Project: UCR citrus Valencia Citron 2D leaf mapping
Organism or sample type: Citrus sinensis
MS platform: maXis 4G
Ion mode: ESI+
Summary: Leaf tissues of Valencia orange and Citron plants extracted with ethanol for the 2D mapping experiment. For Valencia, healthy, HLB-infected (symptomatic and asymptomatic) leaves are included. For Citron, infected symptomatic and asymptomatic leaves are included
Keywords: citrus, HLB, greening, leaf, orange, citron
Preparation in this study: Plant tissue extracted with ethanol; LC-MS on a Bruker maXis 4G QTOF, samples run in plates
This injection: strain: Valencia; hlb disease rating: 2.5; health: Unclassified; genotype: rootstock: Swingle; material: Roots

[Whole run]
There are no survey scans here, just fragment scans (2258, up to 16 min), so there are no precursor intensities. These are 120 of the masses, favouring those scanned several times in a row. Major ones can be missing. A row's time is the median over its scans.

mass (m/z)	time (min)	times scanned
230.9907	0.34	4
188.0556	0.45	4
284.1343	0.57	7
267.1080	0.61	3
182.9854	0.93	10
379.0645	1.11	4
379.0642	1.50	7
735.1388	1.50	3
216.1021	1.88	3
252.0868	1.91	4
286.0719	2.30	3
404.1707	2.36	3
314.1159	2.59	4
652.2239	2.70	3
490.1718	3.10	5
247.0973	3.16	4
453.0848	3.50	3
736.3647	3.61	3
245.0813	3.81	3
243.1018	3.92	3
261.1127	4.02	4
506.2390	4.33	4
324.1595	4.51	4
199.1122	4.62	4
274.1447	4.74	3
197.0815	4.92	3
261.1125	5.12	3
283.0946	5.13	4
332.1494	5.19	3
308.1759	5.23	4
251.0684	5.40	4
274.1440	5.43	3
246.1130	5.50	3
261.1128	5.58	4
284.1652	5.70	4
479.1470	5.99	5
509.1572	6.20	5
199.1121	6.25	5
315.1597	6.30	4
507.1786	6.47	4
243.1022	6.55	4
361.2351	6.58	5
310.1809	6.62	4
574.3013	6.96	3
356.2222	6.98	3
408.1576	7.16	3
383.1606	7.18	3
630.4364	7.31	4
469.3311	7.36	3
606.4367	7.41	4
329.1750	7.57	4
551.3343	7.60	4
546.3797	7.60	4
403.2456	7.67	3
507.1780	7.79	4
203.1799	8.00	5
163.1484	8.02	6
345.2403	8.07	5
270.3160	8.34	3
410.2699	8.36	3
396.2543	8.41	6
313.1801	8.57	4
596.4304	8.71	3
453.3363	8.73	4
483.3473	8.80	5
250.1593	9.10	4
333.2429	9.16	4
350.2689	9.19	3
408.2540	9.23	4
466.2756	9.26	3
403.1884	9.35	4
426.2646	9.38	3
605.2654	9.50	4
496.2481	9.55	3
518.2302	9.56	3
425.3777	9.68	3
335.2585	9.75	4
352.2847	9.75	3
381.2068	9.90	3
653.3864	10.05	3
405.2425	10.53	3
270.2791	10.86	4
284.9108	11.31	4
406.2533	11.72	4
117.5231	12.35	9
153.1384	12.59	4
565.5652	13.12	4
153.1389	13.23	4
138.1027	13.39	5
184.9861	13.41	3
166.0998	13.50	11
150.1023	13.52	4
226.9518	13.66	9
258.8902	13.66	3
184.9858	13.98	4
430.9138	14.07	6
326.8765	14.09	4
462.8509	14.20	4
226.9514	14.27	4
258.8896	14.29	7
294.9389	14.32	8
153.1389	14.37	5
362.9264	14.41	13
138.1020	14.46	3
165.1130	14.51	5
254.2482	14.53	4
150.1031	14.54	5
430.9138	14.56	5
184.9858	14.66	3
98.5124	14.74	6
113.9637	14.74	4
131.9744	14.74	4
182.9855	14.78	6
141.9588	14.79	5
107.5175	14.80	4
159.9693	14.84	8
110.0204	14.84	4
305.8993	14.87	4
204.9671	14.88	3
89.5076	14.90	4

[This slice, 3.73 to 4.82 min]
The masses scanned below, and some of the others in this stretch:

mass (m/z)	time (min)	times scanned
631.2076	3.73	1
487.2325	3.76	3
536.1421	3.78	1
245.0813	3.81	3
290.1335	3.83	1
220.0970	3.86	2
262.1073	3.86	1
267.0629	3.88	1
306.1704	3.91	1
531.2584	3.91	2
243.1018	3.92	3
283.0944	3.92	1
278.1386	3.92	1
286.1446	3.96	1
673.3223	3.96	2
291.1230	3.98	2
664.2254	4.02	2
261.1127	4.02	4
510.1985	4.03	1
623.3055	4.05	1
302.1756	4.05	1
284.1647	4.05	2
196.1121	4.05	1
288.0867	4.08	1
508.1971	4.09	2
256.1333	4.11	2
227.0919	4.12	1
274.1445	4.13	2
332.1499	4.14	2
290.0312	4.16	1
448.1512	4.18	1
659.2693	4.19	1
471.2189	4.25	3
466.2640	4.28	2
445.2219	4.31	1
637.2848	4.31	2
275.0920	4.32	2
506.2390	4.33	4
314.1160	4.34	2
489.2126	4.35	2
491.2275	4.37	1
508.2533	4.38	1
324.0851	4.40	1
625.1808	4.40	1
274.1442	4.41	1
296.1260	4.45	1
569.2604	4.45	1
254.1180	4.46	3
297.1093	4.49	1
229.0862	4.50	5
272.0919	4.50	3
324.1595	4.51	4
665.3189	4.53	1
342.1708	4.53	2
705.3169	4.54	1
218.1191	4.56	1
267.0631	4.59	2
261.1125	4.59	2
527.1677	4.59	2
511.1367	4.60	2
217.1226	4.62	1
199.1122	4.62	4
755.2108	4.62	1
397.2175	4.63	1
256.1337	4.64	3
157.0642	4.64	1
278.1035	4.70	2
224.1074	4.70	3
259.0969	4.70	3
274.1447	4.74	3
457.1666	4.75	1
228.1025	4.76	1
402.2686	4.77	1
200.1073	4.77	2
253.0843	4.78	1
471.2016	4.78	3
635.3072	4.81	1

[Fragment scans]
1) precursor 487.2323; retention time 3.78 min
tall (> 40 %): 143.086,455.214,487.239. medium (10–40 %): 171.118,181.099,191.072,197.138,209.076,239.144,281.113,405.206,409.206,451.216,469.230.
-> Fragments with one fitting formula: 143.086 C11H11+. No formula scored well. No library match.

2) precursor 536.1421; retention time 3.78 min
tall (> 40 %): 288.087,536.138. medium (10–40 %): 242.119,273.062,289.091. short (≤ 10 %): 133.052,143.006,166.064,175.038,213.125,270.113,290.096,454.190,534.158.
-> Likely formula C24H25NO13 ([M+H]+, ion C24H26NO13+). A better scan would help confirm this. Confidence 0.85.
Fragment ions:
- 242.119: C15H16NO2+
- 288.087: C15H14NO5+
- 536.138: precursor

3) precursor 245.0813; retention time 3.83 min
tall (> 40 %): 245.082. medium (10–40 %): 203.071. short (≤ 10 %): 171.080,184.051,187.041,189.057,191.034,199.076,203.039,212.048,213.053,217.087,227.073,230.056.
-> Likely formula C14H12O4 ([M+H]+, ion C14H13O4+). A better scan would help confirm this. Confidence 0.89.
Fragment ions:
- 171.080: C12H11O+ loss of C2H2O3
- 184.051: C12H8O2+•
- 191.034: C10H7O4+ loss of C4H6
- 199.076: C13H11O2+ loss of CH2O2
- 203.071: C12H11O3+ loss of C2H2O
- 217.087: C13H13O3+ loss of CO
- 245.082: precursor

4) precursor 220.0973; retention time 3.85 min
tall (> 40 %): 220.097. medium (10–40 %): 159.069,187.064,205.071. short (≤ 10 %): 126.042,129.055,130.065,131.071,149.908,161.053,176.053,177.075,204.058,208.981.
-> Composition C12H14NO3+; not identified further. A better scan would help confirm this. Confidence 0.97.
Fragment ions:
- 129.055: C6H9O3+ loss of C6H5N
- 130.065: C9H8N+ loss of C3H6O3
- 159.069: C10H9NO+•
- 187.064: C11H9NO2+•
- 220.097: precursor

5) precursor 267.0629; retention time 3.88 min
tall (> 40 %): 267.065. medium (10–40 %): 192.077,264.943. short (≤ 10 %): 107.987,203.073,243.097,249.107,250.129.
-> Appears at about the same time as scan 3, and the two masses fit one molecule, C14H12O4, as [M+H]+ there and [M+Na]+ here. So this ion is probably C14H12NaO4+.

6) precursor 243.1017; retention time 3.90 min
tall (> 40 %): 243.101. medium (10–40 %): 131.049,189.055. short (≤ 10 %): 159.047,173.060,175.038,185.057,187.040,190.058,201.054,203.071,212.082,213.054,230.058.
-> Composition C15H15O3+; not identified further. A better scan would help confirm this. Confidence 0.95.
Fragment ions:
- 131.049: C9H7O+
- 173.060: C11H9O2+ loss of C4H6O
- 187.040: C11H7O3+ loss of C4H8
- 189.055: C11H9O3+ loss of C4H6
- 203.071: C12H11O3+ loss of C3H4
- 243.101: precursor
Chance of each structure:
- Auraptenol, C=C(C)C(O)Cc1c(OC)ccc2ccc(=O)oc12 as [M+H-H2O]+ 0.15
- Meranzin, COc1ccc2ccc(=O)oc2c1CC(O)C(C)(C)O as [M+H-2H2O]+ 0.05
- Micromarin F, COc1ccc2ccc(=O)oc2c1CC=C(C)CO as [M+H-H2O]+ 0.04
- not listed 0.76

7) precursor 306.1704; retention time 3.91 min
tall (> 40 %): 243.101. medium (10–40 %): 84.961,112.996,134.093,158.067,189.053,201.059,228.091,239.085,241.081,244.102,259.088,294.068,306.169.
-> Tentative composition C17H24NO4+. Much of the strong signal is not assigned to this ion.

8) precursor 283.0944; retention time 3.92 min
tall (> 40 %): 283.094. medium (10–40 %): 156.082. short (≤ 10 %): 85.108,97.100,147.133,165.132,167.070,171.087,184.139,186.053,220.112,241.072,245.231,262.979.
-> Composition C15H16NaO4+; not identified further. Another ion of the same compound would help confirm this.

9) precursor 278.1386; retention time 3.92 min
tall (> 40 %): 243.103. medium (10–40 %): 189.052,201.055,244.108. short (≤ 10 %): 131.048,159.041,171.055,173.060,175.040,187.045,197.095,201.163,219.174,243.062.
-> Likely formula C15H16O4 ([M+NH4]+, ion C15H20NO4+). A better scan would help confirm this. Confidence 0.74.
Fragment ions:
- 173.060: C11H9O2+
- 201.055: C12H9O3+
- 243.103: C15H15O3+ loss of H2O + NH3
Chance of each structure for C15H16O4 [M+NH4]+:
- Auraptenol, C=C(C)C(O)Cc1c(OC)ccc2ccc(=O)oc12 0.30
- not listed 0.70

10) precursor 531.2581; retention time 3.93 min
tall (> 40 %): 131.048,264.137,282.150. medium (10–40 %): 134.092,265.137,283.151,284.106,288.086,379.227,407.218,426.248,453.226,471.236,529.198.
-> Tentative composition C29H39O9+. A better scan would help confirm this.

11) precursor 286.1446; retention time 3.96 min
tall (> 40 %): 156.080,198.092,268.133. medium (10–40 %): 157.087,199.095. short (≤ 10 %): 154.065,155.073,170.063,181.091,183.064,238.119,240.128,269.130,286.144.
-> Likely formula C17H19NO3 ([M+H]+, ion C17H20NO3+). A better scan would help confirm this. Confidence 0.81.
Fragment ions:
- 154.065: C11H8N+
- 157.087: C8H13O3+
- 198.092: C13H12NO+ loss of C4H8O2
- 268.133: C17H18NO2+ loss of H2O
- 286.144: precursor

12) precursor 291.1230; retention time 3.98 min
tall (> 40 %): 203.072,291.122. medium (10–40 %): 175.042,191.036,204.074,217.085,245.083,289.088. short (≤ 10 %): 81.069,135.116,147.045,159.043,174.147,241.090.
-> Likely formula C16H18O5 ([M+H]+, ion C16H19O5+).

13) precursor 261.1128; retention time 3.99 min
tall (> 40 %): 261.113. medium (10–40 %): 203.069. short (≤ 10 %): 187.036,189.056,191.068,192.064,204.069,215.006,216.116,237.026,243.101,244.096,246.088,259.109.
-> Likely formula C15H16O4 ([M+H]+, ion C15H17O4+).

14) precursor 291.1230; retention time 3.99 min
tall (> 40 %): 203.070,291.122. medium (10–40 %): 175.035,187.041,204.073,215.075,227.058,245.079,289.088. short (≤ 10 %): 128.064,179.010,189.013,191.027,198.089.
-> Likely formula C16H18O5 ([M+H]+, ion C16H19O5+). Confidence 0.93. Class: Coumarins and derivatives.
Fragment ions:
- 203.070: C12H11O3+ loss of C4H8O2
- 291.122: precursor
Chance of each structure for C16H18O5 [M+H]+:
- CCOC1c2c(ccc3ccc(=O)oc23)OC(C)(C)C1O 0.44
- not listed 0.56

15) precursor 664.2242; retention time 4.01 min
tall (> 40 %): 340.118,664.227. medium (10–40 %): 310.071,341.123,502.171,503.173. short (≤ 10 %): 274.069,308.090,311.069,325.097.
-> Precursor loses C6H10O5 to 502.171, C12H20O10 to 340.118. No formula scored well. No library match.

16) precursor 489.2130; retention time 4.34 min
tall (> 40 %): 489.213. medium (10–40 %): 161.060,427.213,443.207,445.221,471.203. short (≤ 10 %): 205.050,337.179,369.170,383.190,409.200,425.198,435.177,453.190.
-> Likely formula C26H32O9 ([M+H]+, ion C26H33O9+). Confidence 0.97.
Fragment ions:
- 161.060: C10H9O2+
- 205.050: C11H9O4+
- 369.170: C22H25O5+
- 409.200: C25H29O5+ loss of CH4O4
- 425.198: C25H29O6+ loss of CH2O2 + H2O
- 427.213: C25H31O6+ loss of CH2O3
- 443.207: C25H31O7+ loss of CH2O2
- 445.221: C25H33O7+ loss of CO2
- 453.190: C26H29O7+ loss of 2 H2O
- 471.203: C26H31O8+ loss of H2O
- 489.213: precursor

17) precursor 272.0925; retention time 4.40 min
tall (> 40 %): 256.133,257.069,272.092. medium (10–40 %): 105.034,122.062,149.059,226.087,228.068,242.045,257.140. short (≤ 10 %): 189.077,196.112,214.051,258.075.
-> Composition C15H14NO4+; not identified further. Confidence 0.95.
Fragment ions:
- 105.034: C7H5O+
- 149.059: C9H9O2+
- 214.051: C12H8NO3+ loss of C3H6O
- 226.087: C14H12NO2+ loss of CH2O2
- 242.045: C13H8NO4+ loss of C2H6
- 257.069: C14H11NO4+•
- 272.092: precursor

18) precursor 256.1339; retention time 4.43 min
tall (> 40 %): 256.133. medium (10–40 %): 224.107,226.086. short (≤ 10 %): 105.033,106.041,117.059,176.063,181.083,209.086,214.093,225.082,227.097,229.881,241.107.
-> Composition C16H18NO2+; not identified further. Confidence 0.99.
Fragment ions:
- 105.033: C7H5O+
- 106.041: C7H6O+•
- 176.063: C14H8+•
- 224.107: C15H14NO+ loss of CH4O
- 226.086: C14H12NO2+ loss of C2H6
- 256.133: precursor

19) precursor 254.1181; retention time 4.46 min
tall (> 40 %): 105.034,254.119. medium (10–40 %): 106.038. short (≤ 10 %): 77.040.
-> Composition C16H16NO2+; not identified further. Confidence 0.98.
Fragment ions:
- 105.034: C7H5O+
- 254.119: precursor

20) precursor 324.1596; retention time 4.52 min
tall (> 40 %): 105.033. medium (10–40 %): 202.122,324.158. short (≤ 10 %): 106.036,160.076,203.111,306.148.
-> Tentative composition C20H22NO3+. Confidence 0.52.
Fragment ions:
- 105.033: C7H5O+
- 160.076: C10H10NO+
- 202.122: C13H16NO+
- 324.158: precursor

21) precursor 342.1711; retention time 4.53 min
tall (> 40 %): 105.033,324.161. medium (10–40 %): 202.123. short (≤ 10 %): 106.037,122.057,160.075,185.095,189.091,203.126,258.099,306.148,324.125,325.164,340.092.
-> Composition C20H24NO4+; not identified further. Confidence 1.00.
Fragment ions:
- 105.033: C7H5O+
- 160.075: C10H10NO+
- 189.091: C12H13O2+
- 202.123: C13H16NO+
- 306.148: C20H20NO2+ loss of 2 H2O
- 324.161: C20H22NO3+ loss of H2O

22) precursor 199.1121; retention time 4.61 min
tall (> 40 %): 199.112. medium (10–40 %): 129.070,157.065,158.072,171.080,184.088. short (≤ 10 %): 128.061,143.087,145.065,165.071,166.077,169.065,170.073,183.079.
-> Composition C14H15O+; not identified further. Confidence 1.00.
Fragment ions:
- 128.061: C10H8+•
- 129.070: C10H9+ loss of C4H6O
- 145.065: C10H9O+ loss of C4H6
- 157.065: C11H9O+ loss of C3H6
- 158.072: C11H10O+•
- 165.071: C13H9+
- 169.065: C12H9O+ loss of C2H6
- 170.073: C12H10O+•
- 171.080: C12H11O+ loss of C2H4
- 184.088: C13H12O+•
- 199.112: precursor

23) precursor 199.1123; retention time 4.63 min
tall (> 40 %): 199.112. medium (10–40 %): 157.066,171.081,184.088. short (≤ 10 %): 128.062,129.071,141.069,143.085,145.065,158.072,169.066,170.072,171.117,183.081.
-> Composition C14H15O+; not identified further. Confidence 1.00.
Fragment ions:
- 128.062: C10H8+•
- 129.071: C10H9+ loss of C4H6O
- 143.085: C11H11+ loss of C3H4O
- 145.065: C10H9O+ loss of C4H6
- 157.066: C11H9O+ loss of C3H6
- 169.066: C12H9O+ loss of C2H6
- 170.072: C12H10O+•
- 171.081: C12H11O+ loss of C2H4
- 171.117: C13H15+ loss of CO
- 183.081: C13H11O+ loss of CH4
- 184.088: C13H12O+•
- 199.112: precursor

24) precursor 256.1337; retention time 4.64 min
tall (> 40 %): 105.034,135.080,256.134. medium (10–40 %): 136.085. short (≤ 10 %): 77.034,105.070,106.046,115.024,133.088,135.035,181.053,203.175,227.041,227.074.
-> Composition C16H18NO2+; not identified further. Confidence 1.00. Class: Benzene and substituted derivatives.
Fragment ions:
- 105.034: C7H5O+
- 105.070: C8H9+
- 135.080: C9H11O+
- 256.134: precursor

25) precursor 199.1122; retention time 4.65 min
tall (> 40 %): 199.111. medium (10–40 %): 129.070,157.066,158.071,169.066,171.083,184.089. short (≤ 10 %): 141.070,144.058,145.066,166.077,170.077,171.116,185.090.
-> Composition C14H15O+; not identified further. A better scan would help confirm this.

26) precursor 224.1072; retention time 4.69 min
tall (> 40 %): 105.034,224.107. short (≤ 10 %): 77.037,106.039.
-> Composition C15H14NO+; not identified further. May be an in-source fragment. Confidence 1.00.
Fragment ions:
- 105.034: C7H5O+
- 224.107: precursor

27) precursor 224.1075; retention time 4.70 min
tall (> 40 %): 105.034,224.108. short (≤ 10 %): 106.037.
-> Composition C15H14NO+; not identified further. May be an in-source fragment. Confidence 1.00.
Fragment ions:
- 105.034: C7H5O+
- 224.108: precursor

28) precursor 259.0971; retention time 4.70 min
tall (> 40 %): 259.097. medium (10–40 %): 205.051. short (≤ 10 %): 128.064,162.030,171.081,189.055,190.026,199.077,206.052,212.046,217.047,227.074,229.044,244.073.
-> Composition C15H15O4+; not identified further. Confidence 1.00.
Fragment ions:
- 171.081: C12H11O+ loss of C3H4O3
- 189.055: C11H9O3+ loss of C4H6O
- 190.026: C10H6O4+•
- 199.077: C13H11O2+ loss of C2H4O2
- 205.051: C11H9O4+ loss of C4H6
- 212.046: C13H8O3+•
- 244.073: C14H12O4+•
- 259.097: precursor
Chance of each structure:
- Ptaeroxylin, CC1=CCc2c(cc3oc(C)cc(=O)c3c2O)OC1 as [M+H]+ 0.07
- C=C(C)C(O)Cc1c(O)c(OC)cc2ccc(=O)oc12 as [M+H-H2O]+ 0.05
- not listed 0.88

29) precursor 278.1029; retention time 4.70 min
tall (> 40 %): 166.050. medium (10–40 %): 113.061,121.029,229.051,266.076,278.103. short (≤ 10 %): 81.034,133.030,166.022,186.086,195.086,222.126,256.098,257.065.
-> Fragments with one fitting formula: 81.034 C5H5O+. Tentative formulas, best first: C14H16NO5+ 0.29. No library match.

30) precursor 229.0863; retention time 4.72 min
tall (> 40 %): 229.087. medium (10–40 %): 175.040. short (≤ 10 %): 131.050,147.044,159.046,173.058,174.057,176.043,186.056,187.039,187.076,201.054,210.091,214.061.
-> Likely formula C14H12O3 ([M+H]+, ion C14H13O3+). A better scan would help confirm this. Confidence 0.75.
Fragment ions:
- 131.050: C9H7O+ loss of C5H6O2
- 147.044: C9H7O2+ loss of C5H6O
- 175.040: C10H7O3+ loss of C4H6
- 187.039: C11H7O3+ loss of C3H6
- 187.076: C12H11O2+ loss of C2H2O
- 229.087: precursor

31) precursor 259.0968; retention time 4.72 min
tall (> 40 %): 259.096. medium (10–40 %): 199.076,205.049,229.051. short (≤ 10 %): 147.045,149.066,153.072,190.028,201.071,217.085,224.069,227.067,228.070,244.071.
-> Tentative composition C15H15O4+.

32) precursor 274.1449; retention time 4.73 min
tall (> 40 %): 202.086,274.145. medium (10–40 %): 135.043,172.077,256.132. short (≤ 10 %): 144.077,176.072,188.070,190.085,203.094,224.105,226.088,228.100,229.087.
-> Likely formula C16H19NO3 ([M+H]+, ion C16H20NO3+). Confidence 0.71.
Fragment ions:
- 172.077: C11H10NO+
- 176.072: C10H10NO2+ loss of C6H10O
- 202.086: C12H12NO2+ loss of C4H8O
- 203.094: C12H13NO2+•
- 229.087: C14H13O3+ loss of C2H7N
- 274.145: precursor
Chance of each structure:
- Edulinine, COc1c(CC(O)C(C)(C)O)c(=O)n(C)c2ccccc12 as [M+H-H2O]+ 0.09
- OC1CCC23CCN(Cc4cc5c(cc42)OCO5)C3C1 as [M+H]+ 0.07
- C=C(C)C(O)Cc1c(OC)c2ccccc2n(C)c1=O as [M+H]+ 0.04
- Orijanone, COc1c(CC(=O)C(C)C)c(=O)n(C)c2ccccc12 as [M+H]+ 0.04
- not listed 0.76

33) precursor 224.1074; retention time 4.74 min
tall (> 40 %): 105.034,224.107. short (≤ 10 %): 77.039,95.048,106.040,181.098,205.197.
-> Composition C15H14NO+; not identified further. A better scan would help confirm this. Confidence 0.98.
Fragment ions:
- 105.034: C7H5O+
- 224.107: precursor

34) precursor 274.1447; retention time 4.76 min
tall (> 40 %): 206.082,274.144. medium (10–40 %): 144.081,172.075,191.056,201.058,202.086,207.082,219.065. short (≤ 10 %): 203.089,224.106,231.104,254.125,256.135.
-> Composition C16H20NO3+; not identified further.

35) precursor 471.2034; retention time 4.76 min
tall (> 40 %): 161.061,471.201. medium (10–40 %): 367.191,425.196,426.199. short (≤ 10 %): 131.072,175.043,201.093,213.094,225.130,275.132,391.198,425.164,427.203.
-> Composition C26H31O8+; not identified further. A better scan would help confirm this.

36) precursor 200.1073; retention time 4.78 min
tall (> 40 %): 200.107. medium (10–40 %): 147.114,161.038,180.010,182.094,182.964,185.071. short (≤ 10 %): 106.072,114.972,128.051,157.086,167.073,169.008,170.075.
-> Composition C13H14NO+; not identified further. A better scan would help confirm this.

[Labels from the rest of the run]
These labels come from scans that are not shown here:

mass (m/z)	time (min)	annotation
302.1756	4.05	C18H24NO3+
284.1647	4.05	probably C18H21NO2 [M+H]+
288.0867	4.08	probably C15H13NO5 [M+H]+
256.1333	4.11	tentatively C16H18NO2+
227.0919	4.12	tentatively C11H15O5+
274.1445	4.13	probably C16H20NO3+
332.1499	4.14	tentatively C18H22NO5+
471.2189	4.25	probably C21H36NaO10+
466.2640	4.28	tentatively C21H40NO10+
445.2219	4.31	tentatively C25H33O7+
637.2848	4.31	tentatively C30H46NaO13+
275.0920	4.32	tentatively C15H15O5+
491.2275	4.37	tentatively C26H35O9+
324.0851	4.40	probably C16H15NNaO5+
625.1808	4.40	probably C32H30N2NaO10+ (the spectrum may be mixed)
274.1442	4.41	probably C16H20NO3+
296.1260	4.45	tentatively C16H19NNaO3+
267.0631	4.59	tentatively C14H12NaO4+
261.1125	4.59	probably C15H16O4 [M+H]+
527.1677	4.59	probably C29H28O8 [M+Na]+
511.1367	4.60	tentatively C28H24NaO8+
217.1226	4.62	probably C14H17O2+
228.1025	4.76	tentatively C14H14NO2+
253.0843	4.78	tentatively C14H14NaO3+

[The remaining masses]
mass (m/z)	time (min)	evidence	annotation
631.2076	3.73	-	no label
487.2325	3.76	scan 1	no label
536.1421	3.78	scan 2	probably C24H25NO13 [M+H]+
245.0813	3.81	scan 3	probably C14H12O4 [M+H]+
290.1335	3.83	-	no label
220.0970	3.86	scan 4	probably C12H14NO3+
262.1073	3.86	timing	probably [M+NH4]+ of the molecule that gives 245.0813 (C14H12O4)
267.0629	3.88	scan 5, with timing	probably [M+Na]+ of the molecule that gives 245.0813 (C14H12O4)
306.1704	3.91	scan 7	tentatively C17H24NO4+ (the spectrum may be mixed)
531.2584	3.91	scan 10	tentatively C29H39O9+
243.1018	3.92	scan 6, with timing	probably [M+H-H2O]+ of the molecule that gives 278.1386 (C15H16O4)
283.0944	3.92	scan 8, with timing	probably [M+Na]+ of the molecule that gives 278.1386 (C15H16O4)
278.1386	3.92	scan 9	probably C15H16O4 [M+NH4]+
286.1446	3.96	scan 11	probably C17H19NO3 [M+H]+
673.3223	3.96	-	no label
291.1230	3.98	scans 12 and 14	probably C16H18O5 [M+H]+
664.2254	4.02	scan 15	no label
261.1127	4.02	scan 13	probably C15H16O4 [M+H]+
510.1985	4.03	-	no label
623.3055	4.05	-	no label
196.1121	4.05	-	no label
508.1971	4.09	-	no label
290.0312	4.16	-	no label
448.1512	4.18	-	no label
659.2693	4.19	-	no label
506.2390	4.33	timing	probably [M+NH4]+ of the molecule that gives 489.2126 (C26H32O9)
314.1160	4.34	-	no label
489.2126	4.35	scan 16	probably C26H32O9 [M+H]+
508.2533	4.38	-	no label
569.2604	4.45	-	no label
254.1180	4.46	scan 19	C16H16NO2+
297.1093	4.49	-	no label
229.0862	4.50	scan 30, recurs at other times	probably C14H12O3 [M+H]+ (perhaps background, or a peak's tail)
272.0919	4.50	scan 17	C15H14NO4+
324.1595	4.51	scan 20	tentatively C20H22NO3+
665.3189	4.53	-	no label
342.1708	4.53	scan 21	C20H24NO4+
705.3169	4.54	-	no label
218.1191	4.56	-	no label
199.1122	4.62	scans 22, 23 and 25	C14H15O+
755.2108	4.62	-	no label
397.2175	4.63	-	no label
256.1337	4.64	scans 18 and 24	C16H18NO2+
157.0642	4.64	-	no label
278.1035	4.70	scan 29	no label
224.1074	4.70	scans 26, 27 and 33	C15H14NO+
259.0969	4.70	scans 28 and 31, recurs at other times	C15H15O4+ (perhaps background, or a peak's tail)
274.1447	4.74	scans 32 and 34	probably C16H19NO3 [M+H]+
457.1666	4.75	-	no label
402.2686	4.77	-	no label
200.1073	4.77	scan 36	probably C13H14NO+
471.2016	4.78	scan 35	probably C26H31O8+
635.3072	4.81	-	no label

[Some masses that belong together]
- At 3.81 min, 3 masses probably come from one molecule, C14H12O4: 245.0813 [M+H]+, 267.0629 [M+Na]+ and 262.1073 [M+NH4]+.
- At 3.92 min, 3 masses probably come from one molecule, C15H16O4: 278.1386 [M+NH4]+, 283.0944 [M+Na]+ and 243.1018 [M+H-H2O]+.
- At 4.35 min, 2 masses probably come from one molecule, C26H32O9: 489.2126 [M+H]+ and 506.2390 [M+NH4]+.